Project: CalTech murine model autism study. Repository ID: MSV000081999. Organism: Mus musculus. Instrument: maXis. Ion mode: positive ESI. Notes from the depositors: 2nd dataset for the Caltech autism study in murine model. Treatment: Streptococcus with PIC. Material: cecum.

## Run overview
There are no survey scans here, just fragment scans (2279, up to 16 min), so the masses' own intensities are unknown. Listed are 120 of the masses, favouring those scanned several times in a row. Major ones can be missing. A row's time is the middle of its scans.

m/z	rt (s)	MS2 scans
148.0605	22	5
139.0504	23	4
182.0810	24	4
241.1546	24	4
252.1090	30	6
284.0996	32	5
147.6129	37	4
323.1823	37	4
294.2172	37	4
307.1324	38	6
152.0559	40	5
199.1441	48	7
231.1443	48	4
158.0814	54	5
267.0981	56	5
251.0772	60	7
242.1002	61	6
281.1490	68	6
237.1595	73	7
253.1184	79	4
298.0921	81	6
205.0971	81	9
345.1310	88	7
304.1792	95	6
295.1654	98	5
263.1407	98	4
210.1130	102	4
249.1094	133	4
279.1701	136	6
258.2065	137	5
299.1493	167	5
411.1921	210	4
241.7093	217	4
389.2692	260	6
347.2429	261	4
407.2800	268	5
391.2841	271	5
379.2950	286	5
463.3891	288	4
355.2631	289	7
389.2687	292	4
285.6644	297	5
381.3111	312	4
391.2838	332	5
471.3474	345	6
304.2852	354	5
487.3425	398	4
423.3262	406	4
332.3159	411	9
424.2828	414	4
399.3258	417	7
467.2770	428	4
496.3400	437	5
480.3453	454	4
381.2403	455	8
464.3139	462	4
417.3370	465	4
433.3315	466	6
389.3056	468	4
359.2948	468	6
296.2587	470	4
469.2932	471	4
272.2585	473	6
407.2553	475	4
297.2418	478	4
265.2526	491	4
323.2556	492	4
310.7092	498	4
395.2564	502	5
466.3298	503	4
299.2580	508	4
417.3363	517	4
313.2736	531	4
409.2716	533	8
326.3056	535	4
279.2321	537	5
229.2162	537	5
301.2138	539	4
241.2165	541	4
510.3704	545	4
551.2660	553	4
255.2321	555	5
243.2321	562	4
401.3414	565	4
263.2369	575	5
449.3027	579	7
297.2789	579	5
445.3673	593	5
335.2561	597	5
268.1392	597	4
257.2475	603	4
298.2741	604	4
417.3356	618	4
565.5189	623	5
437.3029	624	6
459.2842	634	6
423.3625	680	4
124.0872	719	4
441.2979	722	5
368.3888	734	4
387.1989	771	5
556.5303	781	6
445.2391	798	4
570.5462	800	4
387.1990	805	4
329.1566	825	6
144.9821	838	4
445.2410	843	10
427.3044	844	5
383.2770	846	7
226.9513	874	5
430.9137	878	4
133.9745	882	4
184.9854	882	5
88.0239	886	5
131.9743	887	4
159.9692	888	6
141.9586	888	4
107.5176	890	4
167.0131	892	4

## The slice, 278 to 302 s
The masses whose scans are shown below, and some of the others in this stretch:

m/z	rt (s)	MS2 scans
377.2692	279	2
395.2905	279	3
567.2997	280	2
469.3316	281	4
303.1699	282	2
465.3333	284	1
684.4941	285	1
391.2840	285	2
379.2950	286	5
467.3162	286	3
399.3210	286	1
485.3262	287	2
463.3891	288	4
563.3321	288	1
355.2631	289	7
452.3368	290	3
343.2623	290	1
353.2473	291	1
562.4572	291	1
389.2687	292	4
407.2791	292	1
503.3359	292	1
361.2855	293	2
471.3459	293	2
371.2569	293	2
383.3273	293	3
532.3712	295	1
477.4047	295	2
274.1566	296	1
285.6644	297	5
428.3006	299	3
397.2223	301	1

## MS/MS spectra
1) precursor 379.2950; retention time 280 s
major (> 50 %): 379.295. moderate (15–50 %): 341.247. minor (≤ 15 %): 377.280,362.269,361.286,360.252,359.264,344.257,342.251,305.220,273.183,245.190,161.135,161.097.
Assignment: Tentative composition C22H39N2O3+.

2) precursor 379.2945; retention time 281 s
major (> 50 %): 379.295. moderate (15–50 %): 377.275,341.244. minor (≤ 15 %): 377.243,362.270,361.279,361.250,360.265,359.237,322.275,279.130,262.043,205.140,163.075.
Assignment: Tentative composition C22H39N2O3+. A better scan would help confirm this.

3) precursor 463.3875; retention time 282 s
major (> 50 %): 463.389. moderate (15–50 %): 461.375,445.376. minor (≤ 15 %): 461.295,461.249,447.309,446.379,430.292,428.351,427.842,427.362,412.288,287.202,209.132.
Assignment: Composition C28H51N2O3+; not identified further. A better scan would help confirm this.

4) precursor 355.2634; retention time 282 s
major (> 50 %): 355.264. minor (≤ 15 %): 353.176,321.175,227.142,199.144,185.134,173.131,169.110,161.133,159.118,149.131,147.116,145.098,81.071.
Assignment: Composition C24H35O2+; not identified further. May be an in-source fragment.

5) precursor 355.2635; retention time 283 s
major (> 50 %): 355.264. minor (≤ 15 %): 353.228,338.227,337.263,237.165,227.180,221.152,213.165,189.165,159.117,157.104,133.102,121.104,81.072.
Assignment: Tentative composition C24H35O2+. May be an in-source fragment.

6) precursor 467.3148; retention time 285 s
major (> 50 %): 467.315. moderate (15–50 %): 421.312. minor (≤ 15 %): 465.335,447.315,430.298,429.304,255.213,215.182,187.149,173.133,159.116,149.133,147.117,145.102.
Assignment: Tentative composition C30H43O4+. Estimated probability 0.83.
Peak formulas, by exact mass:
- 145.102 C11H13+
- 147.117 C11H15+
- 149.133 C11H17+
- 159.116 C12H15+
- 173.133 C13H17+
- 187.149 C14H19+
- 255.213 C19H27+
- 421.312 C29H41O2+ (loss of CH2O2)
- 467.315 C30H43O4+ (precursor)

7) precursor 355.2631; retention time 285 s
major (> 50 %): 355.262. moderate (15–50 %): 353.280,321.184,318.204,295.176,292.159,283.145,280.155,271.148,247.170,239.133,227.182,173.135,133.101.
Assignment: Tentative composition C24H35O2+. May be an in-source fragment. Some main peaks are unassigned, so the spectrum may be mixed.

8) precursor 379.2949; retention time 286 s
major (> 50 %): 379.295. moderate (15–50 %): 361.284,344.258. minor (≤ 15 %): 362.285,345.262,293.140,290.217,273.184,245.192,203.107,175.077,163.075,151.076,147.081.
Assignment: C22H39N2O3+; most likely C22H38N2O3 as [M+H]+. No structure assigned. Estimated probability 0.79.
Peak formulas, by exact mass:
- 147.081 C10H11O+
- 151.076 C9H11O2+
- 163.075 C10H11O2+
- 175.077 C11H11O2+
- 203.107 C13H15O2+
- 344.258 C22H34NO2+ (loss of H2O + NH3)
- 361.284 C22H37N2O2+ (loss of H2O)
- 379.295 C22H39N2O3+ (precursor)

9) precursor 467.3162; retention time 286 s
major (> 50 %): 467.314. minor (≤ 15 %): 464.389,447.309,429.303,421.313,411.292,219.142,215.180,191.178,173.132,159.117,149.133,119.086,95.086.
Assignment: Tentative composition C30H43O4+. Another ion of the same compound would help confirm this. Estimated probability 0.80.
Peak formulas, by exact mass:
- 95.086 C7H11+
- 119.086 C9H11+
- 149.133 C11H17+
- 159.117 C12H15+
- 173.132 C13H17+
- 191.178 C14H23+
- 215.180 C16H23+
- 411.292 C27H39O3+ (loss of C3H4O)
- 421.313 C29H41O2+ (loss of CH2O2)
- 429.303 C27H41O4+ (loss of C3H2)
- 467.314 C30H43O4+ (precursor)

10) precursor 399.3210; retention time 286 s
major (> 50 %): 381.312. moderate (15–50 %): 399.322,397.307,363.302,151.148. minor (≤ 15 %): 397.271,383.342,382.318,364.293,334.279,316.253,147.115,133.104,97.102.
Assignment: C22H43N2O4+; most likely C22H42N2O4 as [M+H]+. No structure assigned. A better scan would help confirm this. Estimated probability 0.75.
Peak formulas, by exact mass:
- 97.102 C7H13+
- 151.148 C11H19+
- 363.302 C22H39N2O2+ (loss of 2 H2O)
- 381.312 C22H41N2O3+ (loss of H2O)
- 399.322 C22H43N2O4+ (precursor)

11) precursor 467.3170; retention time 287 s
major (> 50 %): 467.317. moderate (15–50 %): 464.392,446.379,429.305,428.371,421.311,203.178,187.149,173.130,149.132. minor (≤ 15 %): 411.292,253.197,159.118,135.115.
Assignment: Tentative composition C30H43O4+. A better scan would help confirm this.

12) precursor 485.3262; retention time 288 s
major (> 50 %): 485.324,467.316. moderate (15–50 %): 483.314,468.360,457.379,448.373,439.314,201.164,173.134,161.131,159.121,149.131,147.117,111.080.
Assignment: Composition C30H45O5+; not identified further.

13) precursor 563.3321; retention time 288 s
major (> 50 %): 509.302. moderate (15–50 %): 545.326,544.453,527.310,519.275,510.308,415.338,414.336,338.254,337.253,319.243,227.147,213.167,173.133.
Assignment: Tentative composition C30H47N2O8+. Estimated probability 0.58.
Peak formulas, by exact mass:
- 173.133 C13H17+
- 319.243 C24H31+
- 337.253 C24H33O+
- 414.336 C27H44NO2+
- 509.302 C30H41N2O5+ (loss of 3 H2O)
- 527.310 C30H43N2O6+ (loss of 2 H2O)
- 545.326 C30H45N2O7+ (loss of H2O)

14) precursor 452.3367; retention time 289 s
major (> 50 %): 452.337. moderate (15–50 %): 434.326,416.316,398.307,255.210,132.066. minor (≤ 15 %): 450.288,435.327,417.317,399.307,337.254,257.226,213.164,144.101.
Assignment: C26H46NO5+; most likely C26H45NO5 as [M+H]+. No structure assigned. Estimated probability 0.84. Class: Steroids and steroid derivatives.
Peak formulas, by exact mass:
- 132.066 C5H10NO3+
- 144.101 C7H14NO2+
- 213.164 C16H21+
- 257.226 C19H29+
- 337.254 C24H33O+
- 398.307 C26H40NO2+ (loss of 3 H2O)
- 416.316 C26H42NO3+ (loss of 2 H2O)
- 434.326 C26H44NO4+ (loss of H2O)
- 452.337 C26H46NO5+ (precursor)

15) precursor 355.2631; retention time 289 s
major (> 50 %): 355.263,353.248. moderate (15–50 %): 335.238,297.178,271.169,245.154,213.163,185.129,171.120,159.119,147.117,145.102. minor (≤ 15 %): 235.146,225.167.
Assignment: Composition C24H35O2+; not identified further.

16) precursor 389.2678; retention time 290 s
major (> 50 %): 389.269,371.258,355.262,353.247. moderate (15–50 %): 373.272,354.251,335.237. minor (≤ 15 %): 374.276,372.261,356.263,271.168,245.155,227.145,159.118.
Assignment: Composition C24H37O4+; not identified further. Estimated probability 1.00. Class: Steroids and steroid derivatives.
Peak formulas, by exact mass:
- 159.118 C12H15+
- 227.145 C16H19O+
- 245.155 C16H21O2+
- 271.168 C18H23O2+
- 335.237 C24H31O+ (loss of 3 H2O)
- 353.247 C24H33O2+ (loss of 2 H2O)
- 371.258 C24H35O3+ (loss of H2O)
- 389.269 C24H37O4+ (precursor)

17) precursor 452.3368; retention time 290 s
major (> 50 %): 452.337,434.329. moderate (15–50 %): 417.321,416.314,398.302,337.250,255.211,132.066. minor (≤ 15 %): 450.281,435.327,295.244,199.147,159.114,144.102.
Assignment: Tentative composition C26H46NO5+. A better scan would help confirm this. Estimated probability 0.88.
Peak formulas, by exact mass:
- 132.066 C5H10NO3+
- 144.102 C7H14NO2+
- 199.147 C15H19+
- 337.250 C24H33O+
- 416.314 C26H42NO3+ (loss of 2 H2O)
- 434.329 C26H44NO4+ (loss of H2O)

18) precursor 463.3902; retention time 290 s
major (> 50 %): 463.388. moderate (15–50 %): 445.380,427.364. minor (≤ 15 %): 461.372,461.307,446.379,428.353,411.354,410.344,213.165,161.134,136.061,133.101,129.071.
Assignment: Composition C28H51N2O3+; not identified further.

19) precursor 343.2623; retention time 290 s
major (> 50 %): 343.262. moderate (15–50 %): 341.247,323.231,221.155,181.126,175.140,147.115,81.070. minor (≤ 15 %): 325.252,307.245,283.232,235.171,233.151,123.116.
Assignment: Tentative composition C23H35O2+.

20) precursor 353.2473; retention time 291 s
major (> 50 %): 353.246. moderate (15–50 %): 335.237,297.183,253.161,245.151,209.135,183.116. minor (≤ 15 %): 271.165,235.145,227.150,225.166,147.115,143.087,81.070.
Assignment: Tentative composition C24H33O2+. May be an in-source fragment.

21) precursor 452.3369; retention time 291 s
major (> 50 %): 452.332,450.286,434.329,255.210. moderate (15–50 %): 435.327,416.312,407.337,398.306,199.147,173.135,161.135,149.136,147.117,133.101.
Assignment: Losses from the precursor: H2O to 434.329, 3 H2O to 398.306. Low-mass fragments fit 147.117 C11H15+, 133.101 C10H13+.

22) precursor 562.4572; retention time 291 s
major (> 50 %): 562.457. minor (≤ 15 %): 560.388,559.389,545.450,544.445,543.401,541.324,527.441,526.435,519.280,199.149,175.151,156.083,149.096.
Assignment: Tentative composition C33H60N3O4+. Estimated probability 0.58.
Peak formulas, by exact mass:
- 149.096 C10H13O+
- 199.149 C15H19+
- 526.435 C33H56N3O2+ (loss of 2 H2O)
- 544.445 C33H58N3O3+ (loss of H2O)
- 562.457 C33H60N3O4+ (precursor)

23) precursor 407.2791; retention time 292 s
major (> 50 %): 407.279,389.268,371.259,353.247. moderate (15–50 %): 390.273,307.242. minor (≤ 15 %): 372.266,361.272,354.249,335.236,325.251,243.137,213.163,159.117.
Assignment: Level 3: C24H38O5 | [M+H]+ | 3-alpha-7-beta-12-keto or isomer | CC(CCC(=O)O)C1CCC2C3C(O)CC4CC(O)CCC4(C)C3CC(=O)C12C.
Peak formulas, by exact mass:
- 159.117 C12H15+
- 213.163 C16H21+
- 307.242 C23H31+
- 325.251 C23H33O+
- 335.236 C24H31O+
- 353.247 C24H33O2+ (loss of 3 H2O)
- 371.259 C24H35O3+ (loss of 2 H2O)
- 389.268 C24H37O4+ (loss of H2O)
- 407.279 C24H39O5+ (precursor)

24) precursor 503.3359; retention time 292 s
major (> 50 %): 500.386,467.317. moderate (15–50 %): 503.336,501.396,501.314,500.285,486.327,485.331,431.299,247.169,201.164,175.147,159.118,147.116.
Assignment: Tentative composition C30H47O6+.

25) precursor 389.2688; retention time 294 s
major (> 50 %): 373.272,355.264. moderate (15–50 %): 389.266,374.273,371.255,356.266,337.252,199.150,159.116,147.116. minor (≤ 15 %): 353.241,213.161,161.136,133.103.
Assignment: Comes out with scan 23, and together they fit one molecule, C24H38O5, as [M+H]+ there and [M+H-H2O]+ here. So this ion is probably C24H37O4+.

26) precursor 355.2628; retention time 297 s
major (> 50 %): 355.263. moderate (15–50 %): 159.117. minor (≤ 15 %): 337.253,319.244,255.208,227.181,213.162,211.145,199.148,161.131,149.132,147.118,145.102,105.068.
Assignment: Composition C24H35O2+; not identified further. Estimated probability 0.99. Class: Steroids and steroid derivatives.
Peak formulas, by exact mass:
- 145.102 C11H13+
- 147.118 C11H15+
- 149.132 C11H17+
- 159.117 C12H15+
- 199.148 C15H19+
- 213.162 C16H21+
- 227.181 C17H23+
- 319.244 C24H31+ (loss of 2 H2O)
- 337.253 C24H33O+ (loss of H2O)
- 355.263 C24H35O2+ (precursor)

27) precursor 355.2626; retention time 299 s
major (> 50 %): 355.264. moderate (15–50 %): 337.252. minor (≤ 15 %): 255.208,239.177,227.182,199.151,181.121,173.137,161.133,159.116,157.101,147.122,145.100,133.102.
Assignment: Composition C24H35O2+; not identified further.

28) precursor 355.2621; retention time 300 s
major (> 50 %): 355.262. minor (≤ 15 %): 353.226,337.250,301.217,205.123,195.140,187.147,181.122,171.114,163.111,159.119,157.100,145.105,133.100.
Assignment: Tentative composition C24H35O2+.

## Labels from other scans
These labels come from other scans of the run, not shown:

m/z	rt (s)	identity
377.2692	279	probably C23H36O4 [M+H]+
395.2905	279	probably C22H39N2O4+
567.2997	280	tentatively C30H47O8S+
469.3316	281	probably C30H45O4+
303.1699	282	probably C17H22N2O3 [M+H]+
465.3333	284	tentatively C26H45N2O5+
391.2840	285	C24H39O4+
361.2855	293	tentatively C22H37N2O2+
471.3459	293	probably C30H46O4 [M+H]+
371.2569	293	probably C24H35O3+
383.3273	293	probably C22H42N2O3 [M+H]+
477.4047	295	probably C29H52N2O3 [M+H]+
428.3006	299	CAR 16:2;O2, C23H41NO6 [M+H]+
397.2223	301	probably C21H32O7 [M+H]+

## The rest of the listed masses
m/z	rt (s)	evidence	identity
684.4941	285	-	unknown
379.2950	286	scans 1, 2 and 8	probably C22H38N2O3 [M+H]+
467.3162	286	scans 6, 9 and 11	tentatively C30H43O4+
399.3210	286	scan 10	probably C22H42N2O4 [M+H]+
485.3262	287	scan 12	probably C30H45O5+
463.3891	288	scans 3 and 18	probably C28H51N2O3+
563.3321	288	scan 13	tentatively C30H47N2O8+
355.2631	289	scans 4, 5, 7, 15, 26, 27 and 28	probably C24H35O2+
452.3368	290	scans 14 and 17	probably C26H45NO5 [M+H]+
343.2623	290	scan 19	tentatively C23H35O2+
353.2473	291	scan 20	tentatively C24H33O2+
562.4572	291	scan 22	tentatively C33H60N3O4+
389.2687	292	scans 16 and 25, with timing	probably [M+H-H2O]+ of the molecule that gives 407.2791 (tentatively 3-alpha-7-beta-12-keto or an isomer)
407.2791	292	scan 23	tentatively 3-alpha-7-beta-12-keto or an isomer, C24H38O5 [M+H]+
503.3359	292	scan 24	tentatively C30H47O6+
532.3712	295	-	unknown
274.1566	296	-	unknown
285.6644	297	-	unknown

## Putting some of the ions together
- At 292 s, 2 masses probably come from one molecule, tentatively 3-alpha-7-beta-12-keto or an isomer (C24H38O5): 407.2791 [M+H]+ and 389.2687 [M+H-H2O]+.